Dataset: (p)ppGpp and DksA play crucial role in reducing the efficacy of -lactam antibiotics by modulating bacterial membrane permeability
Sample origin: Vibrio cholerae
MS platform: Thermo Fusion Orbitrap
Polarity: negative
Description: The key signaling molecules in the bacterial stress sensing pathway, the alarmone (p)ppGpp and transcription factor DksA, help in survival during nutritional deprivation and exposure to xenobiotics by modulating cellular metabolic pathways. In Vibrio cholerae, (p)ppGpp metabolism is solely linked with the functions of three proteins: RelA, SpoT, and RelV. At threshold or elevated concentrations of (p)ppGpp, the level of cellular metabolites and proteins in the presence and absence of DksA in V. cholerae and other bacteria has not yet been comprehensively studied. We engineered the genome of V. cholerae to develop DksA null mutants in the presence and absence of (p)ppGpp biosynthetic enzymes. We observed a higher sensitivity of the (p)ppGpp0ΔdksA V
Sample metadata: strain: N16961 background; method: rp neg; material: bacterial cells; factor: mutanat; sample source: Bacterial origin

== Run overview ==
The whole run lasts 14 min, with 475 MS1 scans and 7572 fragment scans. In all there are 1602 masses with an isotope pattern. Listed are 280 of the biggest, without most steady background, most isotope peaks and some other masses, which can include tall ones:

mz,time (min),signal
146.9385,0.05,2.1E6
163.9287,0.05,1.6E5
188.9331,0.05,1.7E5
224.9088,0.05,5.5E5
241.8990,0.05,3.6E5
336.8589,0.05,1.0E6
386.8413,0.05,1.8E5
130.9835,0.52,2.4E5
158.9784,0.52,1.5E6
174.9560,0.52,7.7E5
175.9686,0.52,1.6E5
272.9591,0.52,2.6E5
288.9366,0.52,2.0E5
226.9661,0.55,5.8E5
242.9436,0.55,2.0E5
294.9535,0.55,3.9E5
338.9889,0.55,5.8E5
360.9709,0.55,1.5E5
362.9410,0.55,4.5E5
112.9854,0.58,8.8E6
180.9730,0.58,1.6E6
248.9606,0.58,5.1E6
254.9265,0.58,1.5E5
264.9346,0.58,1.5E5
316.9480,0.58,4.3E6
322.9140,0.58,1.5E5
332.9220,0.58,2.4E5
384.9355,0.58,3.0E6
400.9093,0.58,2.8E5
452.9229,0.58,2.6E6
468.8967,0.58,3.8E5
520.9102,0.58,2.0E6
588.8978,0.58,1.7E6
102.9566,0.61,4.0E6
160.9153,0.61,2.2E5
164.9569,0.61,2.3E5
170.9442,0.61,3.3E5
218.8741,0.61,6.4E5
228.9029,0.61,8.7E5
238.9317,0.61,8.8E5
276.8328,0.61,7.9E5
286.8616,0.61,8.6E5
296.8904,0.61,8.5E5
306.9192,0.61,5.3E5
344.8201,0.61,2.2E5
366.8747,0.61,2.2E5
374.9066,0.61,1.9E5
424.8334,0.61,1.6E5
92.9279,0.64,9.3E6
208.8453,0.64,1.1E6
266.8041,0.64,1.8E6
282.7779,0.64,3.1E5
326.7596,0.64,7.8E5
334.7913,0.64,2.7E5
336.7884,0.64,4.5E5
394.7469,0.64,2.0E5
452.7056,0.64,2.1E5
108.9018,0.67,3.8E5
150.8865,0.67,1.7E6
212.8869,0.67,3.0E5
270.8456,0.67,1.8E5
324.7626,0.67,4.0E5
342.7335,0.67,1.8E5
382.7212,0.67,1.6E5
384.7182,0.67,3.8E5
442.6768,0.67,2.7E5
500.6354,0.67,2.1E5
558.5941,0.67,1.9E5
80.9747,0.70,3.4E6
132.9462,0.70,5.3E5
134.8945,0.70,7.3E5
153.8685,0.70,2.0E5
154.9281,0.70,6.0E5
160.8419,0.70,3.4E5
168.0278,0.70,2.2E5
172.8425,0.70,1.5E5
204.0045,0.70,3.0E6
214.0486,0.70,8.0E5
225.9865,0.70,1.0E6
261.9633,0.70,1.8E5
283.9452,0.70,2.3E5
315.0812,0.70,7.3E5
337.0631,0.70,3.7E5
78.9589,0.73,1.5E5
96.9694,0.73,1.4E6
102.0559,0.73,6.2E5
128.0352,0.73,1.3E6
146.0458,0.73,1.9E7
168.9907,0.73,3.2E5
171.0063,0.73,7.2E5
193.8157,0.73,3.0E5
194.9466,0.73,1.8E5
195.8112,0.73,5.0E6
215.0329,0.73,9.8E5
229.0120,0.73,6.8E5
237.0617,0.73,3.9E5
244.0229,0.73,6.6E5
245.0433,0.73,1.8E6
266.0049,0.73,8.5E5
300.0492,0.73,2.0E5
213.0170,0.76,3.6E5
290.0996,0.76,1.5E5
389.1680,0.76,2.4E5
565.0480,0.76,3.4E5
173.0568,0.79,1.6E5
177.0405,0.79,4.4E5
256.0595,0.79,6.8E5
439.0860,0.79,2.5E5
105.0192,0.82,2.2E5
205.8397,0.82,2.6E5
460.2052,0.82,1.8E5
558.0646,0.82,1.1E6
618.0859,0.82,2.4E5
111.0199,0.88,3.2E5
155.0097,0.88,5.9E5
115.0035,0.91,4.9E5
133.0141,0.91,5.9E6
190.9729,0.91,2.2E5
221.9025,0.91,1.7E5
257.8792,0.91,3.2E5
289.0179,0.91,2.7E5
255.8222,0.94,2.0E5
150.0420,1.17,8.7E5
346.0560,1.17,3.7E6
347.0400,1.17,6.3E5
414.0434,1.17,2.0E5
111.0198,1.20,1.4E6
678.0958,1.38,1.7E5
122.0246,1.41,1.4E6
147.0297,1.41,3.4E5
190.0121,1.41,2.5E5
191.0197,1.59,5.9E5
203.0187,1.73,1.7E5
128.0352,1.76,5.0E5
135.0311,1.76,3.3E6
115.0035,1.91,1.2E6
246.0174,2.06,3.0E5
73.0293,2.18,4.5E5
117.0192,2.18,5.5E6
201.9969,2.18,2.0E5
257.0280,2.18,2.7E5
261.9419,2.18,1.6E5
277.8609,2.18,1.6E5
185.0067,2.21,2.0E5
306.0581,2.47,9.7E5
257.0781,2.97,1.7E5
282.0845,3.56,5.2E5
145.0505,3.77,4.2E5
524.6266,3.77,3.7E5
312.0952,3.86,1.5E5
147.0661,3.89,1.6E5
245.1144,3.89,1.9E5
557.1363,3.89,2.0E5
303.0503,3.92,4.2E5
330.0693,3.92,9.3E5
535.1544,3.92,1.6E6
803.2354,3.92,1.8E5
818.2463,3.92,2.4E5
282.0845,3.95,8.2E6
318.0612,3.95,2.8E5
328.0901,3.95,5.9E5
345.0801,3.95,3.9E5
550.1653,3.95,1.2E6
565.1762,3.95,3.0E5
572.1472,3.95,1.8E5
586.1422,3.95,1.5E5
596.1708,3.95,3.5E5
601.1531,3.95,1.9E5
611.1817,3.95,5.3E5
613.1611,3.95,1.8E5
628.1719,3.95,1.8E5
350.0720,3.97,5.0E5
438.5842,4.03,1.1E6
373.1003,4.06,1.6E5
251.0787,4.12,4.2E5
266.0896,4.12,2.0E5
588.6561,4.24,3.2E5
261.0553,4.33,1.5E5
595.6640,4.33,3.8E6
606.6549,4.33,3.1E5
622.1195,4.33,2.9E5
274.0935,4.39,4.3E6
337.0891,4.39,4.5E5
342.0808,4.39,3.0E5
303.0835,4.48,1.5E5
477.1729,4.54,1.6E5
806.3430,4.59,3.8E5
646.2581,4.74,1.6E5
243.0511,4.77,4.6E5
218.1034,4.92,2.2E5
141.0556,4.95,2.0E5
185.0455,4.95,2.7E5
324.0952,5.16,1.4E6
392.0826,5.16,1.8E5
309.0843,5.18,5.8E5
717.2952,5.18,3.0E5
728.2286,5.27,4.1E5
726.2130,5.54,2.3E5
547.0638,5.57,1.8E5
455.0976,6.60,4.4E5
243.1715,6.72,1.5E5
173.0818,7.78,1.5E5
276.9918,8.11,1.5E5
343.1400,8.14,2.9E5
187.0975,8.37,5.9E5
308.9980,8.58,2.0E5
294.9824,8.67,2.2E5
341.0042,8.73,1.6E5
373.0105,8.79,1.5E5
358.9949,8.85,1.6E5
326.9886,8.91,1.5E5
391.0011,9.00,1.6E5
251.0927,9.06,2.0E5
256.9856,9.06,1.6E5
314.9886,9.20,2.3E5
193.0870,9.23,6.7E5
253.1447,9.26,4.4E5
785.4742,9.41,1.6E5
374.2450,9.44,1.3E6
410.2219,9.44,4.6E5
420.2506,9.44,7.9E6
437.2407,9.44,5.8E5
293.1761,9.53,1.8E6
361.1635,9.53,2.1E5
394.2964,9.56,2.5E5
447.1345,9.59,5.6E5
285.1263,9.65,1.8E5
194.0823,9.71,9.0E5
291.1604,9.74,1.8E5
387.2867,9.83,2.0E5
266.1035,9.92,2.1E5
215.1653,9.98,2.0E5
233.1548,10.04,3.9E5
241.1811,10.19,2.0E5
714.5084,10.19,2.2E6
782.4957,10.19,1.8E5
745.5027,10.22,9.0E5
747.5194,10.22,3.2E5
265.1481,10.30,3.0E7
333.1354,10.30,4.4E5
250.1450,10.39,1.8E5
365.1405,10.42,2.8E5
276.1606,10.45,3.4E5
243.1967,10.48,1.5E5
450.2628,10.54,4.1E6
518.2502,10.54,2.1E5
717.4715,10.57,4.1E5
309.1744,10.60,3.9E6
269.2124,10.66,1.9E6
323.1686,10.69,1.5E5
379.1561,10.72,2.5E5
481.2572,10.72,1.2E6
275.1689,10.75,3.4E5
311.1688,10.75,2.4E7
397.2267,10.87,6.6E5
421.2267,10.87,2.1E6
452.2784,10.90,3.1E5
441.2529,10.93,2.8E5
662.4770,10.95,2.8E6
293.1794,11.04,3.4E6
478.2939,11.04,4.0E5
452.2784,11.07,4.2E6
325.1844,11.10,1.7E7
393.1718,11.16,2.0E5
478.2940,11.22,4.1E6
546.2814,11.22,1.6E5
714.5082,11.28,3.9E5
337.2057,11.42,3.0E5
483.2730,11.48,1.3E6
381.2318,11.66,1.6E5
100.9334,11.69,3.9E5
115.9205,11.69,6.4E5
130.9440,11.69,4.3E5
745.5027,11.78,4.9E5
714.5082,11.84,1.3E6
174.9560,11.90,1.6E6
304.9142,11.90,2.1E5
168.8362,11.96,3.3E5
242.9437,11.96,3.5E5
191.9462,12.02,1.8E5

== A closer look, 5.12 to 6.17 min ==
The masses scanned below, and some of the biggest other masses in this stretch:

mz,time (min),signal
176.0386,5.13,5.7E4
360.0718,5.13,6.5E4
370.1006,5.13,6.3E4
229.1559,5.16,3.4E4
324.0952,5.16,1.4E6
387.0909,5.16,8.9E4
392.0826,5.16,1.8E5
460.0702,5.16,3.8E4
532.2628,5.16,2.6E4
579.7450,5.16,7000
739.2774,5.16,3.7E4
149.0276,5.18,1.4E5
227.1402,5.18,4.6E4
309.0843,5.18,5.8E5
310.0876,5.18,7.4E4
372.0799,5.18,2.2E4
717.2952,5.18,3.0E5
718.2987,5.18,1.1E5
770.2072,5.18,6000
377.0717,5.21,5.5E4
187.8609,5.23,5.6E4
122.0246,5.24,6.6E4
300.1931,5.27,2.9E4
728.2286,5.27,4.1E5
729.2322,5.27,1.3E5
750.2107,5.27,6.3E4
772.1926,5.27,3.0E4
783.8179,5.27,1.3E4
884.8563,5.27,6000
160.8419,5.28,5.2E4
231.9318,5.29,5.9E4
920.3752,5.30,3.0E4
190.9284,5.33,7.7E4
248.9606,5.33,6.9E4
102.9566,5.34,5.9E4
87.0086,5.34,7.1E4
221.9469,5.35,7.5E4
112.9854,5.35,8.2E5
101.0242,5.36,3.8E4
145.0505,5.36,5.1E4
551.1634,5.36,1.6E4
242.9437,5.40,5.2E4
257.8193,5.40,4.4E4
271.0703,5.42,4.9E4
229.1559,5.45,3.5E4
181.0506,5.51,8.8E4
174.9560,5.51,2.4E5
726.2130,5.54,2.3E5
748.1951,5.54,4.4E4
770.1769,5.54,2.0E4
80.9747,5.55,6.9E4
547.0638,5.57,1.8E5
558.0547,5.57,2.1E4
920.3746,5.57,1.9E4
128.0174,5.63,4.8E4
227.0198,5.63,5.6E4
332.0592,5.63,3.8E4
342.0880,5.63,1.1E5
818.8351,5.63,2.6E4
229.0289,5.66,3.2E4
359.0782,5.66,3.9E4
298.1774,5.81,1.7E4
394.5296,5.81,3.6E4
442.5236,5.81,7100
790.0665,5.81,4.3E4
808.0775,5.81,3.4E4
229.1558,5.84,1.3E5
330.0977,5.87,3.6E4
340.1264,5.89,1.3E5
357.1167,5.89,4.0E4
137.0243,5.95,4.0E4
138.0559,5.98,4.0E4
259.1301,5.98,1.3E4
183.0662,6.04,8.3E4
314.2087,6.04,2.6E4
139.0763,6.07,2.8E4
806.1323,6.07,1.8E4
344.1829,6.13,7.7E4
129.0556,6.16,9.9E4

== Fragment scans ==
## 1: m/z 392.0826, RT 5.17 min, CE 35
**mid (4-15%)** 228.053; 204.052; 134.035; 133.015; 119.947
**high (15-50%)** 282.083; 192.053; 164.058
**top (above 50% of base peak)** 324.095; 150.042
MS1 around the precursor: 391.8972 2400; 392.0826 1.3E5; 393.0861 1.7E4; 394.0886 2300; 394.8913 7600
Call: Ion formula C13H15N5NaO8-; adduct and structure open. This ion alone may not settle the call.

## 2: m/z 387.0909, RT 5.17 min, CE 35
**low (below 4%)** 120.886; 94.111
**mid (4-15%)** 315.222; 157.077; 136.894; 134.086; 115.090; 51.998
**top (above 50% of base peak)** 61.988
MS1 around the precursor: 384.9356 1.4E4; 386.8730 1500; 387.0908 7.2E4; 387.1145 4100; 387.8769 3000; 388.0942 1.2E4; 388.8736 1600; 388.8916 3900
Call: Unassigned.

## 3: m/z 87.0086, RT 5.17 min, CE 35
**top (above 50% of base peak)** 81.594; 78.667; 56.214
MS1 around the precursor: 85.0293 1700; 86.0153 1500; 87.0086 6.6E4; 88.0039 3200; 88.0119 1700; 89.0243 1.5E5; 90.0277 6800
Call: Ion formula C3H3O3-; adduct and structure open. May be an in-source fragment. Some main peaks are unassigned, so the spectrum may be mixed.

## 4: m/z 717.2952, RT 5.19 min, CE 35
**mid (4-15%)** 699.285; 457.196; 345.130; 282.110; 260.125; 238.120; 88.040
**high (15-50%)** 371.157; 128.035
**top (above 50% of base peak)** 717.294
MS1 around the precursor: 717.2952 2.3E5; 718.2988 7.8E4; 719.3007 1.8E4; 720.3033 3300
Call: Fragments: 371.157 C15H23N4O7-, 282.110 C12H16N3O5-, 128.035 C5H6NO3-. C29H45N6O15-; most likely C29H46N6O15 as [M-H]-. No structure assigned. Likely class: Carboxylic acids and derivatives.

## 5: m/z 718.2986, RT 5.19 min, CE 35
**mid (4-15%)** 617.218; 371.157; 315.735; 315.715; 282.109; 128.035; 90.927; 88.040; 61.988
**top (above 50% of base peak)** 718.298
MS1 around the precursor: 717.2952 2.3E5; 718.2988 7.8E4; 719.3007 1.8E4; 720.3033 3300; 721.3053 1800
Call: Ion formula C29H45N6O15-; adduct and structure open. The selected precursor is its M+1 isotope peak.

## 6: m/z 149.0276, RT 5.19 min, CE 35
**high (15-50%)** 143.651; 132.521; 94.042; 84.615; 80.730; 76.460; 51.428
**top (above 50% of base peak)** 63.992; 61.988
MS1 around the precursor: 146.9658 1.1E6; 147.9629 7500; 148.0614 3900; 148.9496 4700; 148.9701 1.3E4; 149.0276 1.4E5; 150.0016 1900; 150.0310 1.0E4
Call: Ion formula probably C5H9O3S-. A better scan would help confirm this. Some main peaks are unassigned, so the spectrum may be mixed.

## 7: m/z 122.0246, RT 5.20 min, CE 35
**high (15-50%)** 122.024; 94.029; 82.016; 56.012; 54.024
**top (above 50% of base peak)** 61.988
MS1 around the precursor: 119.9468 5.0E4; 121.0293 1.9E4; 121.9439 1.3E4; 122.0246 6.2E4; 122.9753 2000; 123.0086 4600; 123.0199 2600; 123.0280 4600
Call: Mass differences fit CO to 94.029. Ion formula C6H4NO2-; adduct and structure open. A better scan would help confirm this. Some main peaks are unassigned, so the spectrum may be mixed.

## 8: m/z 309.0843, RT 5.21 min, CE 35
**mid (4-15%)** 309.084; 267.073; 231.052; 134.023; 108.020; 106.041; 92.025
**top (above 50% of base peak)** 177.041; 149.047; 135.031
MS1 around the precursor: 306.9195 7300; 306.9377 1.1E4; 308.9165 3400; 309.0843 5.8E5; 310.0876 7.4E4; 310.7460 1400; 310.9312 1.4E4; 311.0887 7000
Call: Fragment formulas: 267.073 C10H11N4O5-, 231.052 C10H7N4O3-, 177.041 C7H5N4O2-, 149.047 C6H5N4O-, 135.031 C5H3N4O-, 92.025 C4H2N3-. Ion formula C12H13N4O6-; adduct and structure open.

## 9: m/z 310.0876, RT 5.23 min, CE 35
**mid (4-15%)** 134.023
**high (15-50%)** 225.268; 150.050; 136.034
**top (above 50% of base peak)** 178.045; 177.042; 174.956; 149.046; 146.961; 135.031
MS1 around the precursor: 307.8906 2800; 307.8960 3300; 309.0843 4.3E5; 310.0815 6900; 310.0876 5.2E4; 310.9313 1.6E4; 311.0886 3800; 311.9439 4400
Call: Mass differences fit C5H8O4 to 178.045. Ion formula C12H13N4O6-; adduct and structure open. The selected precursor is its M+1 isotope peak.

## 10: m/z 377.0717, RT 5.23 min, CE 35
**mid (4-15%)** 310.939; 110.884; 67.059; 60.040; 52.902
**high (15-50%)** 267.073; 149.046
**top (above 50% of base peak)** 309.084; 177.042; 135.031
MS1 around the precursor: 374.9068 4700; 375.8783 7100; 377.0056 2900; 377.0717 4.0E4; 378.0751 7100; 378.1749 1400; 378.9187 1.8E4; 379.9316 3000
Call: Appears at about the same time as scan 8, and the two masses fit one molecule, C12H14N4O6, as [M-H]- there and [M-H+HCOONa]- here. The ion is then C13H14N4NaO8-.

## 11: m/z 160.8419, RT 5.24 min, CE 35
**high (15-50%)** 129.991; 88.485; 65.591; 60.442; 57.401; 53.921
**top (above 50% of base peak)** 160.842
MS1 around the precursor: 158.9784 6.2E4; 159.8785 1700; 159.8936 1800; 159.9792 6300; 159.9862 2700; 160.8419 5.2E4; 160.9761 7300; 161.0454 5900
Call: Likely inorganic or metal-containing ion. A better scan would help confirm this.

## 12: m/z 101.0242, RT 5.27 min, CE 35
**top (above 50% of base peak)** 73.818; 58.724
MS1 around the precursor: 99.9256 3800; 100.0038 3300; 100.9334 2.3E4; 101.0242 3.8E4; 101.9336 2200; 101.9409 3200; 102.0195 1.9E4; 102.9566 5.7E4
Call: Ion formula C4H5O3-; adduct and structure open. May be an in-source fragment. Some main peaks are unassigned, so the spectrum may be mixed.

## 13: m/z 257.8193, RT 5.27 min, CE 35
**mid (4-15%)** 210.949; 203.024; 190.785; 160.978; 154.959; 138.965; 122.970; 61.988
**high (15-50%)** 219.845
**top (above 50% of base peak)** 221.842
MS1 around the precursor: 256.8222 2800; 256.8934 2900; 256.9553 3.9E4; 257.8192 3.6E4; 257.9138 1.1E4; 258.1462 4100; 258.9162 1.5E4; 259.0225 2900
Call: Likely inorganic or metal-containing ion. A better scan would help confirm this.

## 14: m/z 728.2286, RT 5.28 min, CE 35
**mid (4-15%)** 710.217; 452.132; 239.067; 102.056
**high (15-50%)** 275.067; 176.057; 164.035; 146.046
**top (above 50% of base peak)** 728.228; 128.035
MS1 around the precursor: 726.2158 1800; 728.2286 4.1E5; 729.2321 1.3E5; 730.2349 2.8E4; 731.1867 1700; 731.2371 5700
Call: Assigned product ions: 275.067 C13H11N2O5-, 176.057 C7H6N5O-, 164.035 C8H6NO3-, 146.046 C5H8NO4-, 128.035 C5H6NO3-, 102.056 C4H8NO2-. C30H34N9O13-; most likely C30H35N9O13 as [M-H]-. No structure assigned. Likely class: Carboxylic acids and derivatives.

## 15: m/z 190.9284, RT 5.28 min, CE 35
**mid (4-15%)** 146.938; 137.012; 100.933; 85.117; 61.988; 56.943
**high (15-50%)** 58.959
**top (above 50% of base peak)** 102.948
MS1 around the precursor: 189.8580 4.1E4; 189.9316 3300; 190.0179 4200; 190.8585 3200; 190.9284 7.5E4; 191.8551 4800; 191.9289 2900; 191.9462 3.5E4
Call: Likely inorganic or metal-containing ion.

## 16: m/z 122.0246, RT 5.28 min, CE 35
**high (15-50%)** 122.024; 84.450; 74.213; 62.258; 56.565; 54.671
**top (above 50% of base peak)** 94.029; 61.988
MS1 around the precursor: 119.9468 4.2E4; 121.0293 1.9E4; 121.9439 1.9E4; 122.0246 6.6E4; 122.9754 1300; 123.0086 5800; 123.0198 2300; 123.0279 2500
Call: Mass differences fit CO to 94.029. Ion formula probably C6H4NO2-. Some main peaks are unassigned, so the spectrum may be mixed.

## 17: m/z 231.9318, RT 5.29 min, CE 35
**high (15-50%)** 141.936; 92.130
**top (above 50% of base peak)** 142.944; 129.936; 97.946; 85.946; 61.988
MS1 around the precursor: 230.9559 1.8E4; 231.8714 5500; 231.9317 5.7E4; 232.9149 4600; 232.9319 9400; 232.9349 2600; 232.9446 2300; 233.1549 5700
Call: Likely inorganic or metal-containing ion.

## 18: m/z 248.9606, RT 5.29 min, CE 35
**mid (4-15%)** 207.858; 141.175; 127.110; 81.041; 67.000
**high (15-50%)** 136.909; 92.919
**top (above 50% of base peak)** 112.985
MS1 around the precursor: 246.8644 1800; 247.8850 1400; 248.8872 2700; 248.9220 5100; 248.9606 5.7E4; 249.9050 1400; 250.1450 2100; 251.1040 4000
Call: Likely inorganic or metal-containing ion. A better scan would help confirm this.

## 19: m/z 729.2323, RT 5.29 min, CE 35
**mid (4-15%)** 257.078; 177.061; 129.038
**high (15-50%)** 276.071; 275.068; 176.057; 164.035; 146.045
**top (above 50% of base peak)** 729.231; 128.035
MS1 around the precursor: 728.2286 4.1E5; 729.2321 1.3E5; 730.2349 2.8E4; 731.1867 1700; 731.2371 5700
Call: C30H34N9O13-; most likely C30H35N9O13 as [M-H]-. No structure assigned. Likely class: Carboxylic acids and derivatives. The selected precursor is its M+1 isotope peak.

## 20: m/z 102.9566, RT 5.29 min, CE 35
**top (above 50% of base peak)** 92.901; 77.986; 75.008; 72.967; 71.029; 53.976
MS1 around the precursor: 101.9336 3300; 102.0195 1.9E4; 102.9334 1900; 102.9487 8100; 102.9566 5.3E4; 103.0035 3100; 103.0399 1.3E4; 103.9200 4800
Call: Likely inorganic or metal-containing ion.

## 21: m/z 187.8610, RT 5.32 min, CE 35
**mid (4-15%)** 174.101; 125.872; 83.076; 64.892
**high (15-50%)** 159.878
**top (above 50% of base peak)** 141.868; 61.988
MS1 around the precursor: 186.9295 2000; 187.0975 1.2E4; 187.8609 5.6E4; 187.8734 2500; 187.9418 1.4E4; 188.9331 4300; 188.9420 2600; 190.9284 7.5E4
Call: Likely inorganic or metal-containing ion.

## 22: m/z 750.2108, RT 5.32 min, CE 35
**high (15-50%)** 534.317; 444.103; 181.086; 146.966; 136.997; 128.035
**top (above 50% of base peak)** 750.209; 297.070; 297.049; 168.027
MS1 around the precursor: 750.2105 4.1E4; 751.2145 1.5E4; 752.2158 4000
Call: Comes out with scan 14, and the two masses fit one molecule, C30H35N9O13, as [M-H]- there and [M+Na-2H]- here. The ion is then C30H33N9NaO13-.

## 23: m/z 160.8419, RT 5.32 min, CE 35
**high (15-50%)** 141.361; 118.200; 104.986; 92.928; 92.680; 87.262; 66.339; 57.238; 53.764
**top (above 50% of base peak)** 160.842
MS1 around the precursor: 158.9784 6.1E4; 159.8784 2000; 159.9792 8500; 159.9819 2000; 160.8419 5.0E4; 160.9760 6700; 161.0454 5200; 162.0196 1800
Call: Likely inorganic or metal-containing ion. A better scan would help confirm this.

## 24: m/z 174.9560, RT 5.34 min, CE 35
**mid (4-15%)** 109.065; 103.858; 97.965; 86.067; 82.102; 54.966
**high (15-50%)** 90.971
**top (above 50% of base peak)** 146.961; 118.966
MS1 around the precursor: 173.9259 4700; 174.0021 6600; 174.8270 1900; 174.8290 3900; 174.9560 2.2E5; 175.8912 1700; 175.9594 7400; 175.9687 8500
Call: Reads as calcium adduct ion (CaC3H3O6-).

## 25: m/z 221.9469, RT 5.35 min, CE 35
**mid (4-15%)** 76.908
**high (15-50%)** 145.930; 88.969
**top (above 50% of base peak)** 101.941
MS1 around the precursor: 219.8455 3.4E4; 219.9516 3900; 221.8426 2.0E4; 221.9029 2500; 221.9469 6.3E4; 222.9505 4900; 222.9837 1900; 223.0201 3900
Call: Likely metal adduct ion.

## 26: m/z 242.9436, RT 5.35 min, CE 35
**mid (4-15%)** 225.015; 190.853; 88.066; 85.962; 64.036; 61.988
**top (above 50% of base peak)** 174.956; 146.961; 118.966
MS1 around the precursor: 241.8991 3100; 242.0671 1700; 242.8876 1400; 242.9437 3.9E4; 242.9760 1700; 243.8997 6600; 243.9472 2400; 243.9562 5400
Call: Likely inorganic or metal-containing ion. A better scan would help confirm this.

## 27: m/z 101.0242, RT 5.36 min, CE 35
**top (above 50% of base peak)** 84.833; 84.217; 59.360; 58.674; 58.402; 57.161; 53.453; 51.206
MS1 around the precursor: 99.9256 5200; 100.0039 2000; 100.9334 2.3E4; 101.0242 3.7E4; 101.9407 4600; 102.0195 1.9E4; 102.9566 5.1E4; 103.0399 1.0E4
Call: Ion formula C4H5O3-; adduct and structure open. May be an in-source fragment. Some main peaks are unassigned, so the spectrum may be mixed.

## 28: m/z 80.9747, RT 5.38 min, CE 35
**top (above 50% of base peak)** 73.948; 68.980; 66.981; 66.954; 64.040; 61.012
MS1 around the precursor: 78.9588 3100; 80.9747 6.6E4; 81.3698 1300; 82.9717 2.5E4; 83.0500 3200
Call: Likely inorganic or metal-containing ion.

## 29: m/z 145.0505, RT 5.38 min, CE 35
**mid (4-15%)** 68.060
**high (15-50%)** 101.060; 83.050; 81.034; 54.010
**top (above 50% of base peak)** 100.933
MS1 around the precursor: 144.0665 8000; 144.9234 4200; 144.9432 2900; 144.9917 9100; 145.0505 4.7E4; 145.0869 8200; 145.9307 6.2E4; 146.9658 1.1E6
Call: Mass differences fit CO2 to 101.060, CH2O2 + H2O to 81.034. Assigned ions: 101.060 C5H9O2-, 83.050 C5H7O-. Ion formula C6H9O4-; adduct and structure open. Some main peaks are unassigned, so the spectrum may be mixed.

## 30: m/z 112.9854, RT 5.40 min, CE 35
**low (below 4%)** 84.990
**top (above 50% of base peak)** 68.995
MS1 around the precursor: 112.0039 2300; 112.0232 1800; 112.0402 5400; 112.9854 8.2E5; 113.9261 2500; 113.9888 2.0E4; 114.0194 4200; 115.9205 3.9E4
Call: Mass differences fit CO2 to 68.995. [M-H]- of C2HF3O2, probably Trifluoroacetic acid, O=C(O)C(F)(F)F. Likely class: Carboxylic acids and derivatives.
Candidates for C2HF3O2 [M-H]-, with the chance of each: Trifluoroacetic acid, O=C(O)C(F)(F)F, p=0.81; not listed, p=0.19

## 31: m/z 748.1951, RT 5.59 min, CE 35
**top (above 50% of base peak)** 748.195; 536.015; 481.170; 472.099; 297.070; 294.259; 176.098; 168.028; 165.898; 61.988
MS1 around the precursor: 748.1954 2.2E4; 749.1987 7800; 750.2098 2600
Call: Ion formula C30H31N9NaO13-; adduct and structure open. Likely class: Carboxylic acids and derivatives. This ion alone may not settle the call.

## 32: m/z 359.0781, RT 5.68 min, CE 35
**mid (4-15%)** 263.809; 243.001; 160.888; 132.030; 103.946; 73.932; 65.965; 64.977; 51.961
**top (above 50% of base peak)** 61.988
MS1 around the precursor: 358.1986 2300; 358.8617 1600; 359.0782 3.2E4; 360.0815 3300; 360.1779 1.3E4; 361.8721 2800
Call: Ranked ion formulas (unconfirmed): C10H21N2O8P2-, score 0.57.

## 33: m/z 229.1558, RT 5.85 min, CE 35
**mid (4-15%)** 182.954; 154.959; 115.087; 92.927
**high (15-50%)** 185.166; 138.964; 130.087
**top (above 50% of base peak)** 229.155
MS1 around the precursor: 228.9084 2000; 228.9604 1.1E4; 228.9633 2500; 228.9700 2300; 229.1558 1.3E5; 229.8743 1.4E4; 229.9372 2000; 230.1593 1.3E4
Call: Assigned product ions: 185.166 C10H21N2O-, 130.087 C6H12NO2-, 115.087 C5H11N2O-. C11H21N2O3-; most likely C11H22N2O3 as [M-H]-. No structure assigned. Likely class: Carboxylic acids and derivatives.
Candidates for C11H22N2O3 [M-H]-, with the chance of each: Valylleucine, CC(C)CC(NC(=O)C(N)C(C)C)C(=O)O, p=0.23; ValylIsoleucine, CCC(C)C(NC(=O)C(N)C(C)C)C(=O)O, p=0.13; 2-(5-aminopentanoylamino)-4-methylpentanoic acid, CC(C)CC(NC(=O)CCCCN)C(=O)O, p=0.05; not listed, p=0.59

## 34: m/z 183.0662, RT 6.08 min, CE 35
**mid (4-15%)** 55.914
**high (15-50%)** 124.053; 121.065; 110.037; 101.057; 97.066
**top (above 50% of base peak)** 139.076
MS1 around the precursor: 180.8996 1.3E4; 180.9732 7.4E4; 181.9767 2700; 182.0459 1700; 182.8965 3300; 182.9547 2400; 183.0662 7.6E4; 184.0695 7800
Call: Assigned ions: 139.076 C8H11O2-, 121.065 C8H9O-. C9H11O4-; most likely C9H12O4 as [M-H]-. No structure assigned.

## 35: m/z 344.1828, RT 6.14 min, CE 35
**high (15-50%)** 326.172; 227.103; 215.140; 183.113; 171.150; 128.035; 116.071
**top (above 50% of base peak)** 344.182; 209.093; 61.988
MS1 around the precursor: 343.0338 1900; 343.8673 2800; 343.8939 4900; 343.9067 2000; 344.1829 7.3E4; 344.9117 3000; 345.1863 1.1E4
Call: Ion formula C15H26N3O6-; adduct and structure open.

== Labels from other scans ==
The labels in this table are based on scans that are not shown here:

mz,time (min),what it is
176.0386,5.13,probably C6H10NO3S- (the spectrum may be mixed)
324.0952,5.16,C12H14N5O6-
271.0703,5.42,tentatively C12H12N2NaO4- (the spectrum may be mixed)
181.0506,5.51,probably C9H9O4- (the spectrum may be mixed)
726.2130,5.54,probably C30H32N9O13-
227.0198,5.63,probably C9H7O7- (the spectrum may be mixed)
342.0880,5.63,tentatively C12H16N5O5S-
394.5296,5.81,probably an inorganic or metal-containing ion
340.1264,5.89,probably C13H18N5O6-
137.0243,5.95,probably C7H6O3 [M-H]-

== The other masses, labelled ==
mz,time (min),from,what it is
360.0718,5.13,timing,probably [M+Cl]- of the molecule that gives 324.0952 (C12H15N5O6)
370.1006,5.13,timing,probably [M+HCOO]- of the molecule that gives 324.0952 (C12H15N5O6)
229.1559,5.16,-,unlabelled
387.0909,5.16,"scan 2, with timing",probably [M+NO3]- of the molecule that gives 324.0952 (C12H15N5O6)
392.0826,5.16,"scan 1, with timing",probably [M-H+HCOONa]- of the molecule that gives 324.0952 (C12H15N5O6)
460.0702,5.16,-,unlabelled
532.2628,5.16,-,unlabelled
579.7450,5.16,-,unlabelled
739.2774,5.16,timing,probably [M+Na-2H]- of the molecule that gives 717.2952 (C29H46N6O15)
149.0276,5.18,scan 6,tentatively C5H9O3S- (the spectrum may be mixed)
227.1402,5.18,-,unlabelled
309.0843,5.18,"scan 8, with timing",probably [M-H]- of the molecule that gives 377.0717 (C12H14N4O6)
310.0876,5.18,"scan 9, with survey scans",probably an isotope peak of 309.0843
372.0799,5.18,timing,probably [M+NO3]- of the molecule that gives 377.0717 (C12H14N4O6)
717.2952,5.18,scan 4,probably C29H46N6O15 [M-H]-
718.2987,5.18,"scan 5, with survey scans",probably an isotope peak of 717.2952
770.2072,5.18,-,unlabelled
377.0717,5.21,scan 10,probably C12H14N4O6 [M-H+HCOONa]-
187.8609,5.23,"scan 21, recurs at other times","probably an inorganic or metal-containing ion (perhaps background, or a peak's tail)"
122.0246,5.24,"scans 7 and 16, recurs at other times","probably C6H4NO2- (the spectrum may be mixed) (perhaps background, or a peak's tail)"
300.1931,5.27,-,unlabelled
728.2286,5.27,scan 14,probably C30H35N9O13 [M-H]-
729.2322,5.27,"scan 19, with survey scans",probably an isotope peak of 728.2286
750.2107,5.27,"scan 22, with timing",probably [M+Na-2H]- of the molecule that gives 728.2286 (C30H35N9O13)
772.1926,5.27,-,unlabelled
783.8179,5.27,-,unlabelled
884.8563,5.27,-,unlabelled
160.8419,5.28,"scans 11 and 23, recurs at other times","probably an inorganic or metal-containing ion (perhaps background, or a peak's tail)"
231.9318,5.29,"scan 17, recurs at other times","probably an inorganic or metal-containing ion (perhaps background, or a peak's tail)"
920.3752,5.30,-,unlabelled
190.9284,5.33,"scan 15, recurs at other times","probably an inorganic or metal-containing ion (perhaps background, or a peak's tail)"
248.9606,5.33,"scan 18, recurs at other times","probably an inorganic or metal-containing ion (perhaps background, or a peak's tail)"
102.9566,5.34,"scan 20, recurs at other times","probably an inorganic or metal-containing ion (perhaps background, or a peak's tail)"
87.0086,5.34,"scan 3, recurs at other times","probably C3H3O3- (the spectrum may be mixed) (perhaps background, or a peak's tail)"
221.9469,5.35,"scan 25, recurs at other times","probably a metal adduct ion (perhaps background, or a peak's tail)"
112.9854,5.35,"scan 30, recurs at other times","likely Trifluoroacetic acid, C2HF3O2 [M-H]-, usually a lab contaminant (perhaps background, or a peak's tail)"
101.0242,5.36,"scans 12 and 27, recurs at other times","probably C4H5O3- (the spectrum may be mixed) (perhaps background, or a peak's tail)"
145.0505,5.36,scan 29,probably C6H9O4- (the spectrum may be mixed)
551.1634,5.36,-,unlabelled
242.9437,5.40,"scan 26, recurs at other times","probably an inorganic or metal-containing ion (perhaps background, or a peak's tail)"
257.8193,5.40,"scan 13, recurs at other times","probably an inorganic or metal-containing ion (perhaps background, or a peak's tail)"
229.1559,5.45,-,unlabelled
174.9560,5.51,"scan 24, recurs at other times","probably a calcium adduct ion (perhaps background, or a peak's tail)"
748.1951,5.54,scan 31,probably C30H31N9NaO13-
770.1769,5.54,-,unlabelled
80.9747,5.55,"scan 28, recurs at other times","probably an inorganic or metal-containing ion (perhaps background, or a peak's tail)"
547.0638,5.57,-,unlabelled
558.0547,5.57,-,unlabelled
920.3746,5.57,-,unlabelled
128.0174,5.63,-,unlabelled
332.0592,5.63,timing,probably [M+Cl]- of the molecule that gives 342.0880 (tentatively C11H15N5O3S)
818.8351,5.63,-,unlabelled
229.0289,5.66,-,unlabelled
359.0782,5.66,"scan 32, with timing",probably [M+NO3]- of the molecule that gives 342.0880 (tentatively C11H15N5O3S)
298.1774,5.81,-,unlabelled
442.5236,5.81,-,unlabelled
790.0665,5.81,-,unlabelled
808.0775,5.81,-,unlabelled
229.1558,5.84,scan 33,probably C11H22N2O3 [M-H]-
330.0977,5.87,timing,probably [M+Cl]- of the molecule that gives 340.1264 (C12H17N5O4)
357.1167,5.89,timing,probably [M+NO3]- of the molecule that gives 340.1264 (C12H17N5O4)
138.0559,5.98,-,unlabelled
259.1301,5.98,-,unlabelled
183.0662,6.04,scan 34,probably C9H12O4 [M-H]-
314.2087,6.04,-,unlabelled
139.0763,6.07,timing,probably an in-source fragment of the molecule that gives 183.0662 (C9H12O4)
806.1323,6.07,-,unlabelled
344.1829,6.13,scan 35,C15H26N3O6-
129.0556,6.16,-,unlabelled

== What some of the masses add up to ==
- At 5.16 min, 5 masses probably come from one molecule, C12H15N5O6: 324.0952 [M-H]-, 370.1006 [M+HCOO]-, 360.0718 [M+Cl]-, 387.0909 [M+NO3]- and 392.0826 [M-H+HCOONa]-.
- At 5.18 min, 2 masses probably come from one molecule, C29H46N6O15: 717.2952 [M-H]- and 739.2774 [M+Na-2H]-.
- At 5.21 min, 3 masses probably come from one molecule, C12H14N4O6: 377.0717 [M-H+HCOONa]-, 309.0843 [M-H]- and 372.0799 [M+NO3]-.
- At 5.27 min, 2 masses probably come from one molecule, C30H35N9O13: 728.2286 [M-H]- and 750.2107 [M+Na-2H]-.
- At 5.63 min, 3 masses probably come from one molecule, C11H15N5O3S: 342.0880 [M+HCOO]-, 332.0592 [M+Cl]- and 359.0782 [M+NO3]-.
- At 5.89 min, 3 masses probably come from one molecule, C12H17N5O4: 340.1264 [M+HCOO]-, 330.0977 [M+Cl]- and 357.1167 [M+NO3]-.
- At 6.04 min, 2 masses probably come from one molecule, C9H12O4: 183.0662 [M-H]- and 139.0763 fragment.